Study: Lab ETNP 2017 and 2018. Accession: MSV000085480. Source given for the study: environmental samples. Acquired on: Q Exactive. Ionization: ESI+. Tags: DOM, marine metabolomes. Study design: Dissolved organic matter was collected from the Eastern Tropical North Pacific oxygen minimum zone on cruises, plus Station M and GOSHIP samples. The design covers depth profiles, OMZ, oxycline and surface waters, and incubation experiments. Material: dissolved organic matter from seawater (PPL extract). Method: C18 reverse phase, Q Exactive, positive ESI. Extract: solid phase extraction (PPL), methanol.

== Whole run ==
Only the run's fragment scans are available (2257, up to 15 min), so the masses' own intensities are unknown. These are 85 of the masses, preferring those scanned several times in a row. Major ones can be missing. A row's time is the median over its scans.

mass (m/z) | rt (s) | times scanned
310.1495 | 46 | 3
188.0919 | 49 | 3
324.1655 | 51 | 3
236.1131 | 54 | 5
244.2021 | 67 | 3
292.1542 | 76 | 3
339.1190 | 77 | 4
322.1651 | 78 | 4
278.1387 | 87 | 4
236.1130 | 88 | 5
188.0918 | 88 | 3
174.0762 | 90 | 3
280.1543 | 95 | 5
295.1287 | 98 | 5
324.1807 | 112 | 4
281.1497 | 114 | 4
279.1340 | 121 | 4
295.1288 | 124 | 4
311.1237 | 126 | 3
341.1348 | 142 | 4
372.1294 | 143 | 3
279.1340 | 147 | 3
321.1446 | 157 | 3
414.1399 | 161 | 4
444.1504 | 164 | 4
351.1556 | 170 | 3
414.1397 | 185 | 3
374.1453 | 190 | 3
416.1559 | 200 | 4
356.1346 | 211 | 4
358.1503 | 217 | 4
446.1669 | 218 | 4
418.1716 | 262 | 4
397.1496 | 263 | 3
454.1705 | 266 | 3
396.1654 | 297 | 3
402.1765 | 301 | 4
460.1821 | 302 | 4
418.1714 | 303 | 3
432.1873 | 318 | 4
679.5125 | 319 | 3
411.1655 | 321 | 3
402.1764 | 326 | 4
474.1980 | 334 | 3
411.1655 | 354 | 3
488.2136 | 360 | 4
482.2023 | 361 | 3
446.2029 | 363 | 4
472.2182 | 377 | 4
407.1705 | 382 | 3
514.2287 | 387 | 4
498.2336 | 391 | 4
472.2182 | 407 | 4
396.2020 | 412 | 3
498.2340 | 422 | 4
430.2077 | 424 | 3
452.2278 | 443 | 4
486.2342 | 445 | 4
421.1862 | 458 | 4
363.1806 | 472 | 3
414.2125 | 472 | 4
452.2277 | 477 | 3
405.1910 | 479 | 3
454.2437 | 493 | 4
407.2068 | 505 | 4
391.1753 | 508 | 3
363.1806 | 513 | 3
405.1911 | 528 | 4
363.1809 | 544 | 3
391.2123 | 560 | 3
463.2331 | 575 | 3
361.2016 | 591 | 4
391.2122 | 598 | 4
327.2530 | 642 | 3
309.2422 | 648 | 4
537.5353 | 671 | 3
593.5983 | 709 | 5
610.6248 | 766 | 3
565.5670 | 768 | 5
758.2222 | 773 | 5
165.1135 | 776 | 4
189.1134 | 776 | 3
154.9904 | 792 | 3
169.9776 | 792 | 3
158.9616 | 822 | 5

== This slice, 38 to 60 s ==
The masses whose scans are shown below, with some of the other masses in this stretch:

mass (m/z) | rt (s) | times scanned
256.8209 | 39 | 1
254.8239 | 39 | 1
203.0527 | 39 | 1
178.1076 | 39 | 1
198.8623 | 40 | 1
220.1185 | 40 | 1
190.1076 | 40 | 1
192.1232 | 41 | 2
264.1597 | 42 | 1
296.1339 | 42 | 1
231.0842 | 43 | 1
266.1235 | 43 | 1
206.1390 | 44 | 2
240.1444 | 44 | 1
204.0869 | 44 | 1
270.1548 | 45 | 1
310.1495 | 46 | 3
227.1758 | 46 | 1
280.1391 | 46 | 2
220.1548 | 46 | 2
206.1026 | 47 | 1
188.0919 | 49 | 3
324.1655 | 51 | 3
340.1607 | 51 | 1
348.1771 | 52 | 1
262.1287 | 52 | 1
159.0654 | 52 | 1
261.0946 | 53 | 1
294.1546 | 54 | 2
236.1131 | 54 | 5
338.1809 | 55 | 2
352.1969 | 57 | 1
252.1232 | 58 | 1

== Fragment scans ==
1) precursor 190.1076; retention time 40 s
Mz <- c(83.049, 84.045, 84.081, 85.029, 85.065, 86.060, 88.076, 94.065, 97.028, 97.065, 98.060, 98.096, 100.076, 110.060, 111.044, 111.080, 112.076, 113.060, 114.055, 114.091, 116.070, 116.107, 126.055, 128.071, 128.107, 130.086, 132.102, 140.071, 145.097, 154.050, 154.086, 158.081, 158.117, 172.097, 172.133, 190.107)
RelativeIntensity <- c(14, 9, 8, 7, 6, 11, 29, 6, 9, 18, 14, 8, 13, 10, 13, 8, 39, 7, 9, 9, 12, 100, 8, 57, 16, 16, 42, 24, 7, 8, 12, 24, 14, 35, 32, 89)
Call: Ion formula C8H16NO4+; adduct and structure open.
Peak assignments:
- 190.107 = C8H16NO4+ (precursor)
- 172.097 = C8H14NO3+ loss of H2O
- 158.081 = C7H12NO3+ loss of CH4O
- 154.086 = C8H12NO2+ loss of 2 H2O
- 140.071 = C7H10NO2+
- 132.102 = C6H14NO2+ loss of C2H2O2
- 130.086 = C6H12NO2+ loss of C2H4O2
- 128.107 = C7H14NO+ loss of CH2O3
- 128.071 = C6H10NO2+ loss of C2H6O2
- 126.055 = C6H8NO2+
- 116.107 = C6H14NO+ loss of C2H2O3
- 116.070 = C5H10NO2+ loss of C3H6O2
- 114.091 = C6H12NO+ loss of C2H4O3
- 114.055 = C5H8NO2+ loss of C3H8O2
- 113.060 = C6H9O2+ loss of C2H7NO2
- 112.076 = C6H10NO+ loss of C2H6O3
- 111.080 = C7H11O+ loss of CH5NO3
- 111.044 = C6H7O2+
- 110.060 = C6H8NO+
- 100.076 = C5H10NO+ loss of C3H6O3
- 98.096 = C6H12N+ loss of C2H4O4
- 98.060 = C5H8NO+ loss of C3H8O3
- 97.065 = C6H9O+ loss of C2H7NO3
- 97.028 = C5H5O2+
- 94.065 = C6H8N+
- 88.076 = C4H10NO+
- 86.060 = C4H8NO+
- 85.065 = C5H9O+
- 85.029 = C4H5O2+
- 84.081 = C5H10N+
- 84.045 = C4H6NO+
- 83.049 = C5H7O+

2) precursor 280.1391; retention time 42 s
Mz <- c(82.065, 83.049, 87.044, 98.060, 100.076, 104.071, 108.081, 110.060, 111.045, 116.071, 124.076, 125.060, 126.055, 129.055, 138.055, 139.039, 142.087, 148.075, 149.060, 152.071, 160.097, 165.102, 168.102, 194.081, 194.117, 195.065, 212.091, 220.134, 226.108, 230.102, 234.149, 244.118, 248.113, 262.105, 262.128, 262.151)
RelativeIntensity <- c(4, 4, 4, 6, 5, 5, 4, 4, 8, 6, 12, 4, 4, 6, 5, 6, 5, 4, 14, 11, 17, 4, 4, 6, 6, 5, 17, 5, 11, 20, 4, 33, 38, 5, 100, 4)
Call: C11H22NO7+; most likely C11H21NO7 as [M+H]+. No structure assigned.
Peak assignments:
- 262.128 = C11H20NO6+ loss of H2O
- 248.113 = C10H18NO6+ loss of CH4O
- 244.118 = C11H18NO5+ loss of 2 H2O
- 230.102 = C10H16NO5+
- 226.108 = C11H16NO4+ loss of 3 H2O
- 212.091 = C10H14NO4+
- 195.065 = C10H11O4+
- 194.081 = C10H12NO3+
- 168.102 = C9H14NO2+
- 160.097 = C7H14NO3+
- 152.071 = C8H10NO2+
- 149.060 = C9H9O2+
- 148.075 = C9H10NO+
- 142.087 = C7H12NO2+
- 139.039 = C7H7O3+
- 138.055 = C7H8NO2+
- 129.055 = C6H9O3+
- 125.060 = C7H9O2+
- 124.076 = C7H10NO+
- 116.071 = C5H10NO2+
- 111.045 = C6H7O2+
- 110.060 = C6H8NO+
- 104.071 = C4H10NO2+
- 100.076 = C5H10NO+
- 98.060 = C5H8NO+
- 82.065 = C5H8N+

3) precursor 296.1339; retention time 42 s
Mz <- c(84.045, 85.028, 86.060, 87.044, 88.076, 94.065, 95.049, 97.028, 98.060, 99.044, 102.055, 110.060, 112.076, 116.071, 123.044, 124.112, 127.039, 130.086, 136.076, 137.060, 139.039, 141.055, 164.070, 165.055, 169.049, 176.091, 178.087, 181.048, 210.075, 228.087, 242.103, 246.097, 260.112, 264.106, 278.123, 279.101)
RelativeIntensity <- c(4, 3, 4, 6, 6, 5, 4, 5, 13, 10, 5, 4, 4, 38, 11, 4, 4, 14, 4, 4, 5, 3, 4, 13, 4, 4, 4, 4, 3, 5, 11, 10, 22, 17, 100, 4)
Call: C11H22NO8+; most likely C11H21NO8 as [M+H]+. No structure assigned.
Peak assignments:
- 278.123 = C11H20NO7+ loss of H2O
- 260.112 = C11H18NO6+ loss of 2 H2O
- 246.097 = C10H16NO6+
- 242.103 = C11H16NO5+ loss of 3 H2O
- 228.087 = C10H14NO5+
- 165.055 = C9H9O3+
- 139.039 = C7H7O3+
- 136.076 = C8H10NO+
- 130.086 = C6H12NO2+
- 127.039 = C6H7O3+
- 123.044 = C7H7O2+
- 116.071 = C5H10NO2+
- 112.076 = C6H10NO+
- 110.060 = C6H8NO+
- 102.055 = C4H8NO2+
- 99.044 = C5H7O2+
- 98.060 = C5H8NO+
- 97.028 = C5H5O2+
- 94.065 = C6H8N+
- 88.076 = C4H10NO+
- 87.044 = C4H7O2+
- 84.045 = C4H6NO+

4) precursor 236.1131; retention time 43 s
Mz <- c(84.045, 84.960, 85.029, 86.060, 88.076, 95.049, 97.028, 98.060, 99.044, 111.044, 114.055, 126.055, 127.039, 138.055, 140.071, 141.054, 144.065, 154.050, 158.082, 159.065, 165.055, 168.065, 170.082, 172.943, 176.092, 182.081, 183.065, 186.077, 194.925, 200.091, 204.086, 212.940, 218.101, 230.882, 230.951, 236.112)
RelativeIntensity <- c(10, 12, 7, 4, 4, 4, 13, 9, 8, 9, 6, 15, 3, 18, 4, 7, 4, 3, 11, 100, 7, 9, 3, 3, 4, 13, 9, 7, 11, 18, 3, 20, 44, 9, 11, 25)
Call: C9H18NO6+; most likely C9H17NO6 as [M+H]+. No structure assigned.
Peak assignments:
- 236.112 = C9H18NO6+ (precursor)
- 218.101 = C9H16NO5+ loss of H2O
- 200.091 = C9H14NO4+ loss of 2 H2O
- 186.077 = C8H12NO4+
- 183.065 = C9H11O4+ loss of 2 H2O + NH3
- 182.081 = C9H12NO3+ loss of 3 H2O
- 168.065 = C8H10NO3+
- 165.055 = C9H9O3+
- 159.065 = C7H11O4+ loss of C2H7NO2
- 158.082 = C7H12NO3+ loss of C2H6O3
- 141.054 = C7H9O3+
- 138.055 = C7H8NO2+
- 126.055 = C6H8NO2+
- 114.055 = C5H8NO2+
- 111.044 = C6H7O2+
- 99.044 = C5H7O2+
- 98.060 = C5H8NO+
- 97.028 = C5H5O2+
- 85.029 = C4H5O2+
- 84.045 = C4H6NO+
Structure candidates for C9H17NO6 [M+H]+, most likely first:
- 0.06 CC(=O)NCC1OC(CO)C(O)C(O)C1O
- 0.04 COC1C(O)C(CO)OC(O)C1NC(C)=O
- 0.03 COC1C(CO)OC(O)C(NC(C)=O)C1O
- 0.03 COCC1OC(O)C(NC(C)=O)C(O)C1O
- 0.84 something else

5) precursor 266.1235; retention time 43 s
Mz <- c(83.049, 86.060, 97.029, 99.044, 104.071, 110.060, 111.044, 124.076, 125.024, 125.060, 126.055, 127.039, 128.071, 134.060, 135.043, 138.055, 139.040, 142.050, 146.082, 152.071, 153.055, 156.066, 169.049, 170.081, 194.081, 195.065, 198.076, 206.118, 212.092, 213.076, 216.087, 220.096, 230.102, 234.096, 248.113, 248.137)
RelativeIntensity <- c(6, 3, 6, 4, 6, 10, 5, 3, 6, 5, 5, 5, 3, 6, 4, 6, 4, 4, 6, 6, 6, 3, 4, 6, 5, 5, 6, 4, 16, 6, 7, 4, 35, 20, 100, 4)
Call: C10H20NO7+; most likely C10H19NO7 as [M+H]+. No structure assigned.
Peak assignments:
- 248.113 = C10H18NO6+ loss of H2O
- 234.096 = C9H16NO6+ loss of CH4O
- 230.102 = C10H16NO5+ loss of 2 H2O
- 216.087 = C9H14NO5+
- 213.076 = C10H13O5+ loss of 2 H2O + NH3
- 212.092 = C10H14NO4+ loss of 3 H2O
- 198.076 = C9H12NO4+
- 195.065 = C10H11O4+
- 194.081 = C10H12NO3+
- 170.081 = C8H12NO3+
- 153.055 = C8H9O3+
- 152.071 = C8H10NO2+
- 146.082 = C6H12NO3+
- 139.040 = C7H7O3+
- 138.055 = C7H8NO2+
- 134.060 = C8H8NO+
- 127.039 = C6H7O3+
- 126.055 = C6H8NO2+
- 125.060 = C7H9O2+
- 125.024 = C6H5O3+
- 111.044 = C6H7O2+
- 110.060 = C6H8NO+
- 104.071 = C4H10NO2+
- 99.044 = C5H7O2+
- 97.029 = C5H5O2+
- 83.049 = C5H7O+

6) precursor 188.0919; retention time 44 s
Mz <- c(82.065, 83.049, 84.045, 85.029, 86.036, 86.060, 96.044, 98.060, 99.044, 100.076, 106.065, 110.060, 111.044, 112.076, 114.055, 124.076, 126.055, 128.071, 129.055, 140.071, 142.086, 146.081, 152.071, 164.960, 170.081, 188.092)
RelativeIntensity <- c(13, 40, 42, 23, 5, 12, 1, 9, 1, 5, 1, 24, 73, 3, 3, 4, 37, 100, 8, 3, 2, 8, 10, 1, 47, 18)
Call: Ion formula C8H14NO4+; adduct and structure open.
Peak assignments:
- 188.092 = C8H14NO4+ (precursor)
- 170.081 = C8H12NO3+ loss of H2O
- 152.071 = C8H10NO2+ loss of 2 H2O
- 146.081 = C6H12NO3+ loss of C2H2O
- 129.055 = C6H9O3+ loss of C2H5NO
- 128.071 = C6H10NO2+ loss of C2H4O2
- 126.055 = C6H8NO2+ loss of C2H6O2
- 111.044 = C6H7O2+ loss of C2H7NO2
- 110.060 = C6H8NO+ loss of C2H6O3
- 100.076 = C5H10NO+ loss of C3H4O3
- 98.060 = C5H8NO+ loss of C3H6O3
- 86.060 = C4H8NO+
- 85.029 = C4H5O2+
- 84.045 = C4H6NO+
- 83.049 = C5H7O+
- 82.065 = C5H8N+

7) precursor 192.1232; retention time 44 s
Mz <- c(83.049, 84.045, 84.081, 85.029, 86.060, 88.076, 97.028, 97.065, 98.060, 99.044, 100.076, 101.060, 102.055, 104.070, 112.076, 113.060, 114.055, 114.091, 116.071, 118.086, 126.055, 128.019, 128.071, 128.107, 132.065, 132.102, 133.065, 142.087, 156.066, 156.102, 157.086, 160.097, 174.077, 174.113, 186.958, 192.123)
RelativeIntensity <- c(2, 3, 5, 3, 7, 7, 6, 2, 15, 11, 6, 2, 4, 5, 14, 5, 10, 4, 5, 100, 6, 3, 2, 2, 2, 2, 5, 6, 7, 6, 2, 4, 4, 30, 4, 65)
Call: C8H18NO4+; most likely C8H17NO4 as [M+H]+. No structure assigned.
Peak assignments:
- 192.123 = C8H18NO4+ (precursor)
- 174.113 = C8H16NO3+ loss of H2O
- 160.097 = C7H14NO3+ loss of CH4O
- 156.102 = C8H14NO2+ loss of 2 H2O
- 142.087 = C7H12NO2+
- 126.055 = C6H8NO2+
- 118.086 = C5H12NO2+ loss of C3H6O2
- 116.071 = C5H10NO2+ loss of C3H8O2
- 114.055 = C5H8NO2+
- 113.060 = C6H9O2+
- 112.076 = C6H10NO+
- 104.070 = C4H10NO2+ loss of C4H8O2
- 100.076 = C5H10NO+ loss of C3H8O3
- 99.044 = C5H7O2+
- 98.060 = C5H8NO+
- 97.028 = C5H5O2+
- 88.076 = C4H10NO+
- 86.060 = C4H8NO+
- 84.081 = C5H10N+

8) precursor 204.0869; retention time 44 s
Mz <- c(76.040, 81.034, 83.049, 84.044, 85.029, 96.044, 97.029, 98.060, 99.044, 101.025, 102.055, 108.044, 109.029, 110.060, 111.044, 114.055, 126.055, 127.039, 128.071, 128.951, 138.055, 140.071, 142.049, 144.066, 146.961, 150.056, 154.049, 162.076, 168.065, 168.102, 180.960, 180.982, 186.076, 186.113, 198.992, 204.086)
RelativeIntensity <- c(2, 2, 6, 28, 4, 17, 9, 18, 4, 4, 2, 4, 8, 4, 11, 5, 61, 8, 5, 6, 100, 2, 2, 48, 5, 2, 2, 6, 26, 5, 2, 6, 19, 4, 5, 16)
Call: Ion formula C8H14NO5+; adduct and structure open.
Peak assignments:
- 204.086 = C8H14NO5+ (precursor)
- 186.076 = C8H12NO4+ loss of H2O
- 168.065 = C8H10NO3+ loss of 2 H2O
- 162.076 = C6H12NO4+ loss of C2H2O
- 144.066 = C6H10NO3+ loss of C2H4O2
- 138.055 = C7H8NO2+
- 128.071 = C6H10NO2+ loss of C2H4O3
- 127.039 = C6H7O3+ loss of C2H7NO2
- 126.055 = C6H8NO2+ loss of C2H6O3
- 114.055 = C5H8NO2+ loss of C3H6O3
- 111.044 = C6H7O2+ loss of C2H7NO3
- 109.029 = C6H5O2+
- 99.044 = C5H7O2+
- 98.060 = C5H8NO+
- 97.029 = C5H5O2+
- 96.044 = C5H6NO+
- 85.029 = C4H5O2+
- 84.044 = C4H6NO+
- 83.049 = C5H7O+

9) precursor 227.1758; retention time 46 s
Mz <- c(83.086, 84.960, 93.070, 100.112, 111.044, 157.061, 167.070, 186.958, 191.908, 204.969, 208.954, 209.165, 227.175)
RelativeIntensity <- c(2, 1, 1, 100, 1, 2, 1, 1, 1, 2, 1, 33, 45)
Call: Ion formula C12H23N2O2+; adduct and structure open.
Peak assignments:
- 227.175 = C12H23N2O2+ (precursor)
- 209.165 = C12H21N2O+ loss of H2O
- 100.112 = C6H14N+

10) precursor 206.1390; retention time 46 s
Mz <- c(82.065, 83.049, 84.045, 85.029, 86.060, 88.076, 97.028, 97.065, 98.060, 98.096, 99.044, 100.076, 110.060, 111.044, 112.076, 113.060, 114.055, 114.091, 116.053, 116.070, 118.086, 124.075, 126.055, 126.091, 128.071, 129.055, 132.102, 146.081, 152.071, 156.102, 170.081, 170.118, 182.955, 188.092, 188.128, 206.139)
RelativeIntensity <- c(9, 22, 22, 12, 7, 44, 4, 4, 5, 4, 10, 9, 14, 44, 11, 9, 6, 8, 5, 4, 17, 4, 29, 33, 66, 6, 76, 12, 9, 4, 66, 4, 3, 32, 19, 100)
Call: Ion formula C9H20NO4+; adduct and structure open.
Peak assignments:
- 206.139 = C9H20NO4+ (precursor)
- 188.128 = C9H18NO3+ loss of H2O
- 170.118 = C9H16NO2+ loss of 2 H2O
- 156.102 = C8H14NO2+
- 146.081 = C6H12NO3+ loss of C3H8O
- 132.102 = C6H14NO2+ loss of C3H6O2
- 129.055 = C6H9O3+
- 128.071 = C6H10NO2+
- 126.091 = C7H12NO+
- 126.055 = C6H8NO2+
- 124.075 = C7H10NO+
- 118.086 = C5H12NO2+ loss of C4H8O2
- 116.070 = C5H10NO2+ loss of C4H10O2
- 114.091 = C6H12NO+ loss of C3H8O3
- 113.060 = C6H9O2+
- 112.076 = C6H10NO+
- 111.044 = C6H7O2+
- 110.060 = C6H8NO+
- 100.076 = C5H10NO+
- 99.044 = C5H7O2+
- 98.096 = C6H12N+
- 98.060 = C5H8NO+
- 97.065 = C6H9O+
- 97.028 = C5H5O2+
- 88.076 = C4H10NO+
- 86.060 = C4H8NO+
- 85.029 = C4H5O2+
- 84.045 = C4H6NO+
- 83.049 = C5H7O+
- 82.065 = C5H8N+

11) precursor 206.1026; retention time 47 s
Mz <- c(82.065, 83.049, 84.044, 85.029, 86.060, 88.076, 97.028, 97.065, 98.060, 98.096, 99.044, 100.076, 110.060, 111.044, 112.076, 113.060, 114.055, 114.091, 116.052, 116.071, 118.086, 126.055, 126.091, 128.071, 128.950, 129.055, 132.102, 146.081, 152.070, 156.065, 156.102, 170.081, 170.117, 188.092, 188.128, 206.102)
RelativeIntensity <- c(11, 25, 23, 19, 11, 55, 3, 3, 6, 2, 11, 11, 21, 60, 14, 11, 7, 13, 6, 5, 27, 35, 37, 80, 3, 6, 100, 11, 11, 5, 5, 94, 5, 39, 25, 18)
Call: C8H16NO5+; most likely C8H15NO5 as [M+H]+. No structure assigned.
Peak assignments:
- 206.102 = C8H16NO5+ (precursor)
- 188.092 = C8H14NO4+ loss of H2O
- 170.081 = C8H12NO3+ loss of 2 H2O
- 156.065 = C7H10NO3+
- 152.070 = C8H10NO2+ loss of 3 H2O
- 146.081 = C6H12NO3+ loss of C2H4O2
- 132.102 = C6H14NO2+ loss of C2H2O3
- 129.055 = C6H9O3+ loss of C2H7NO2
- 128.071 = C6H10NO2+ loss of C2H6O3
- 126.091 = C7H12NO+ loss of CH4O4
- 126.055 = C6H8NO2+
- 118.086 = C5H12NO2+ loss of C3H4O3
- 116.071 = C5H10NO2+ loss of C3H6O3
- 114.091 = C6H12NO+ loss of C2H4O4
- 114.055 = C5H8NO2+ loss of C3H8O3
- 113.060 = C6H9O2+ loss of C2H7NO3
- 112.076 = C6H10NO+ loss of C2H6O4
- 111.044 = C6H7O2+
- 110.060 = C6H8NO+
- 100.076 = C5H10NO+
- 99.044 = C5H7O2+
- 98.060 = C5H8NO+
- 88.076 = C4H10NO+
- 86.060 = C4H8NO+
- 85.029 = C4H5O2+
- 84.044 = C4H6NO+
- 83.049 = C5H7O+
- 82.065 = C5H8N+

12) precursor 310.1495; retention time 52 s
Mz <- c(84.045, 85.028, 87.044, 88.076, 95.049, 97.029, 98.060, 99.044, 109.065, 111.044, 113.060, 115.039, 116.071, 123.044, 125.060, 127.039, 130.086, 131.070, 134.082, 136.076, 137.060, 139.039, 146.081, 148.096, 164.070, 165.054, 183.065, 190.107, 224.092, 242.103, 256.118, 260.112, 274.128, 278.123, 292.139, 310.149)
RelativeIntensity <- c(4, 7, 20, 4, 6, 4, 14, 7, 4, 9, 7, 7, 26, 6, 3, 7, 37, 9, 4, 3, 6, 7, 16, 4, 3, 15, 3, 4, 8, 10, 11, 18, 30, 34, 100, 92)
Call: C12H24NO8+; most likely C12H23NO8 as [M+H]+. No structure assigned.
Peak assignments:
- 310.149 = C12H24NO8+ (precursor)
- 292.139 = C12H22NO7+ loss of H2O
- 278.123 = C11H20NO7+ loss of CH4O
- 274.128 = C12H20NO6+ loss of 2 H2O
- 260.112 = C11H18NO6+
- 256.118 = C12H18NO5+ loss of 3 H2O
- 242.103 = C11H16NO5+
- 224.092 = C11H14NO4+
- 165.054 = C9H9O3+
- 146.081 = C6H12NO3+
- 139.039 = C7H7O3+
- 137.060 = C8H9O2+
- 131.070 = C6H11O3+
- 130.086 = C6H12NO2+
- 127.039 = C6H7O3+
- 123.044 = C7H7O2+
- 116.071 = C5H10NO2+
- 115.039 = C5H7O3+
- 113.060 = C6H9O2+
- 111.044 = C6H7O2+
- 99.044 = C5H7O2+
- 98.060 = C5H8NO+
- 95.049 = C6H7O+
- 87.044 = C4H7O2+
- 85.028 = C4H5O2+

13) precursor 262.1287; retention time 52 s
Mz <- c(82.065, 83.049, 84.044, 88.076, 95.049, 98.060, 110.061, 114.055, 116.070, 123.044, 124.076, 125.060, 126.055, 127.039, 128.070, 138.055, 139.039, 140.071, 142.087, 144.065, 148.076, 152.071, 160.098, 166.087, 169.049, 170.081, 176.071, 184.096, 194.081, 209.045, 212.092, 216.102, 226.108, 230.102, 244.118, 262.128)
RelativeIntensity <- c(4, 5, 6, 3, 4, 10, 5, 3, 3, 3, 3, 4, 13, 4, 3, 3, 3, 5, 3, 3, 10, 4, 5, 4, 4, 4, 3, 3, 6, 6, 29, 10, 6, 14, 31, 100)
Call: Ion formula C11H20NO6+; adduct and structure open.
Peak assignments:
- 262.128 = C11H20NO6+ (precursor)
- 244.118 = C11H18NO5+ loss of H2O
- 230.102 = C10H16NO5+ loss of CH4O
- 226.108 = C11H16NO4+ loss of 2 H2O
- 212.092 = C10H14NO4+
- 194.081 = C10H12NO3+
- 176.071 = C10H10NO2+
- 170.081 = C8H12NO3+ loss of C3H8O3
- 169.049 = C8H9O4+
- 166.087 = C9H12NO2+
- 160.098 = C7H14NO3+
- 152.071 = C8H10NO2+
- 148.076 = C9H10NO+
- 144.065 = C6H10NO3+
- 142.087 = C7H12NO2+
- 140.071 = C7H10NO2+
- 139.039 = C7H7O3+
- 138.055 = C7H8NO2+
- 128.070 = C6H10NO2+
- 127.039 = C6H7O3+
- 126.055 = C6H8NO2+
- 125.060 = C7H9O2+
- 124.076 = C7H10NO+
- 123.044 = C7H7O2+
- 116.070 = C5H10NO2+
- 114.055 = C5H8NO2+
- 110.061 = C6H8NO+
- 98.060 = C5H8NO+
- 95.049 = C6H7O+
- 88.076 = C4H10NO+
- 84.044 = C4H6NO+
- 83.049 = C5H7O+
- 82.065 = C5H8N+

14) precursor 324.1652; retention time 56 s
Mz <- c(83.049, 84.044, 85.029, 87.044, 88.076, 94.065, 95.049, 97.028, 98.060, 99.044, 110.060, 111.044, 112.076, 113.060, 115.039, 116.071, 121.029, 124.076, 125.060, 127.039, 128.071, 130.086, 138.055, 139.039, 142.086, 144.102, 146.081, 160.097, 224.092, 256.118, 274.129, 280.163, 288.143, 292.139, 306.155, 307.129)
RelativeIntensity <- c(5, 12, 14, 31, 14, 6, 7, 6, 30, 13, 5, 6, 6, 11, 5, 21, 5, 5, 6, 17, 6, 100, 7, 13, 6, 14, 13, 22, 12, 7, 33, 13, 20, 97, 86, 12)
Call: Ion formula C13H26NO8+; adduct and structure open.
Peak assignments:
- 306.155 = C13H24NO7+ loss of H2O
- 292.139 = C12H22NO7+ loss of CH4O
- 288.143 = C13H22NO6+ loss of 2 H2O
- 274.129 = C12H20NO6+
- 256.118 = C12H18NO5+
- 224.092 = C11H14NO4+
- 160.097 = C7H14NO3+
- 146.081 = C6H12NO3+
- 144.102 = C7H14NO2+
- 142.086 = C7H12NO2+
- 139.039 = C7H7O3+
- 138.055 = C7H8NO2+
- 130.086 = C6H12NO2+
- 128.071 = C6H10NO2+
- 127.039 = C6H7O3+
- 125.060 = C7H9O2+
- 124.076 = C7H10NO+
- 121.029 = C7H5O2+
- 116.071 = C5H10NO2+
- 115.039 = C5H7O3+
- 113.060 = C6H9O2+
- 112.076 = C6H10NO+
- 111.044 = C6H7O2+
- 110.060 = C6H8NO+
- 99.044 = C5H7O2+
- 98.060 = C5H8NO+
- 97.028 = C5H5O2+
- 95.049 = C6H7O+
- 94.065 = C6H8N+
- 88.076 = C4H10NO+
- 87.044 = C4H7O2+
- 85.029 = C4H5O2+
- 84.044 = C4H6NO+
- 83.049 = C5H7O+

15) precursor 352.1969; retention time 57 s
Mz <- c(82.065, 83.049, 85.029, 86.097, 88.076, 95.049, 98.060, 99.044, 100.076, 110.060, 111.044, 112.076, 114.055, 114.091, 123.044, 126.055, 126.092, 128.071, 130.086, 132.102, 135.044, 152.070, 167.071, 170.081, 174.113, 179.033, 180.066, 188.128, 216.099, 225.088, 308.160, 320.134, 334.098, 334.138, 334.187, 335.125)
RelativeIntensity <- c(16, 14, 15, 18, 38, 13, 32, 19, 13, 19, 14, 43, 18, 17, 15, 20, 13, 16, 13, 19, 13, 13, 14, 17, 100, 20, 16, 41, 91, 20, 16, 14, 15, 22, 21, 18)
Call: Ion formula probably C15H30NO8+.
Peak assignments:
- 334.187 = C15H28NO7+ loss of H2O
- 188.128 = C9H18NO3+
- 180.066 = C9H10NO3+
- 179.033 = C9H7O4+
- 174.113 = C8H16NO3+
- 170.081 = C8H12NO3+
- 167.071 = C9H11O3+
- 152.070 = C8H10NO2+
- 135.044 = C8H7O2+
- 132.102 = C6H14NO2+
- 130.086 = C6H12NO2+
- 128.071 = C6H10NO2+
- 126.092 = C7H12NO+
- 126.055 = C6H8NO2+
- 123.044 = C7H7O2+
- 114.091 = C6H12NO+
- 114.055 = C5H8NO2+
- 112.076 = C6H10NO+
- 111.044 = C6H7O2+
- 110.060 = C6H8NO+
- 100.076 = C5H10NO+
- 99.044 = C5H7O2+
- 98.060 = C5H8NO+
- 95.049 = C6H7O+
- 88.076 = C4H10NO+
- 86.097 = C5H12N+
- 85.029 = C4H5O2+
- 83.049 = C5H7O+
- 82.065 = C5H8N+

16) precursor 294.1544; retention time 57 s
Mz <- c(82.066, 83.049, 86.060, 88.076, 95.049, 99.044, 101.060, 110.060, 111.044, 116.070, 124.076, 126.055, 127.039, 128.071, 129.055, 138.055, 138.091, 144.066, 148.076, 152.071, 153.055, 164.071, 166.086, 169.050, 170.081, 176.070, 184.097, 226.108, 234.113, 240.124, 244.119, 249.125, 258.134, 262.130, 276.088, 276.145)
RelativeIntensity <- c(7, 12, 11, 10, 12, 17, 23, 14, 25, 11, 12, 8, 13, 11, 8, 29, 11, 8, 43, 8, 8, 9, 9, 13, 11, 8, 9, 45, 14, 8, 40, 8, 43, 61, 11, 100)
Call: C12H24NO7+; most likely C12H23NO7 as [M+H]+. No structure assigned.
Peak assignments:
- 276.145 = C12H22NO6+ loss of H2O
- 262.130 = C11H20NO6+ loss of CH4O
- 258.134 = C12H20NO5+ loss of 2 H2O
- 244.119 = C11H18NO5+
- 240.124 = C12H18NO4+ loss of 3 H2O
- 226.108 = C11H16NO4+
- 184.097 = C9H14NO3+
- 176.070 = C10H10NO2+
- 166.086 = C9H12NO2+
- 164.071 = C9H10NO2+
- 153.055 = C8H9O3+
- 152.071 = C8H10NO2+
- 148.076 = C9H10NO+
- 144.066 = C6H10NO3+
- 138.091 = C8H12NO+
- 138.055 = C7H8NO2+
- 129.055 = C6H9O3+
- 128.071 = C6H10NO2+
- 127.039 = C6H7O3+
- 126.055 = C6H8NO2+
- 124.076 = C7H10NO+
- 116.070 = C5H10NO2+
- 111.044 = C6H7O2+
- 110.060 = C6H8NO+
- 101.060 = C5H9O2+
- 99.044 = C5H7O2+
- 95.049 = C6H7O+
- 88.076 = C4H10NO+
- 86.060 = C4H8NO+
- 83.049 = C5H7O+
- 82.066 = C5H8N+

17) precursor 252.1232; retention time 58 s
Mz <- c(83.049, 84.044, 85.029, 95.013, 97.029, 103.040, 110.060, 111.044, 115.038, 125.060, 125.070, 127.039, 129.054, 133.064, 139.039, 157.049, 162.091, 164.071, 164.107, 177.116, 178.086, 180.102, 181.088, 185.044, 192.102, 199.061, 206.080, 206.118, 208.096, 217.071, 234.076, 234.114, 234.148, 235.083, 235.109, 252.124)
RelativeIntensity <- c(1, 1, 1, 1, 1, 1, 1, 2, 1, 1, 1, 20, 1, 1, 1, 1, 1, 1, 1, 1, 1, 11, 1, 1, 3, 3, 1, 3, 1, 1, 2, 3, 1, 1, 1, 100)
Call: Ion formula C13H18NO4+; adduct and structure open.
Peak assignments:
- 252.124 = C13H18NO4+ (precursor)
- 206.118 = C12H16NO2+ loss of CH2O2
- 206.080 = C11H12NO3+ loss of C2H6O
- 192.102 = C11H14NO2+ loss of C2H4O2
- 180.102 = C10H14NO2+ loss of C3H4O2
- 178.086 = C10H12NO2+ loss of C3H6O2
- 164.107 = C10H14NO+ loss of C3H4O3
- 164.071 = C9H10NO2+ loss of C4H8O2
- 162.091 = C10H12NO+ loss of C3H6O3
- 157.049 = C7H9O4+ loss of C6H9N
- 139.039 = C7H7O3+
- 133.064 = C9H9O+
- 129.054 = C6H9O3+
- 127.039 = C6H7O3+
- 125.060 = C7H9O2+
- 115.038 = C5H7O3+
- 111.044 = C6H7O2+
- 97.029 = C5H5O2+
- 85.029 = C4H5O2+

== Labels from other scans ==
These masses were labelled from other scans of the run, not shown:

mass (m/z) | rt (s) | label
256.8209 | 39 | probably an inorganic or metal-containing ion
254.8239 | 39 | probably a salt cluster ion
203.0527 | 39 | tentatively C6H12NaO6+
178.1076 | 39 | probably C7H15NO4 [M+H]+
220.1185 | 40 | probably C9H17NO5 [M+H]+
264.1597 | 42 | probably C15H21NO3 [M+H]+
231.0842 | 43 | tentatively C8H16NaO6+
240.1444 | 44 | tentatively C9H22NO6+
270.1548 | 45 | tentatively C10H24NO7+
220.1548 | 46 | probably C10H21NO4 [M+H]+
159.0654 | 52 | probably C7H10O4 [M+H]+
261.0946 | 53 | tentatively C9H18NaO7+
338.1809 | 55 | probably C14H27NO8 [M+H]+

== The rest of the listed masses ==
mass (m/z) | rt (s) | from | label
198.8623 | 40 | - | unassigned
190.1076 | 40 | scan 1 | C8H16NO4+
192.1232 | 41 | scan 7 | probably C8H17NO4 [M+H]+
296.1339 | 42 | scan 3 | probably C11H21NO8 [M+H]+
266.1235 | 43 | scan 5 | probably C10H19NO7 [M+H]+
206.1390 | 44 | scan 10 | C9H20NO4+
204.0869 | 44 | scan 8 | C8H14NO5+
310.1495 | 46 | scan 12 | probably C12H23NO8 [M+H]+
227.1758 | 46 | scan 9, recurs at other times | C12H23N2O2+ (perhaps background, or a peak's tail)
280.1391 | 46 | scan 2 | probably C11H21NO7 [M+H]+
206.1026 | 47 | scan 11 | probably C8H15NO5 [M+H]+
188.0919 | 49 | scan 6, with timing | probably [M+H-H2O]+ of the molecule that gives 206.1026 (C8H15NO5)
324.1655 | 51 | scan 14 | C13H26NO8+
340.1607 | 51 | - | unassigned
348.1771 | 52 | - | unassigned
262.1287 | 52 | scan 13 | C11H20NO6+
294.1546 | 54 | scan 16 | probably C12H23NO7 [M+H]+
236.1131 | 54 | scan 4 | probably C9H17NO6 [M+H]+
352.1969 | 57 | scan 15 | tentatively C15H30NO8+
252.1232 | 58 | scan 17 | C13H18NO4+

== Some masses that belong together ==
- At 47 s, 2 masses probably come from one molecule, C8H15NO5: 206.1026 [M+H]+ and 188.0919 [M+H-H2O]+.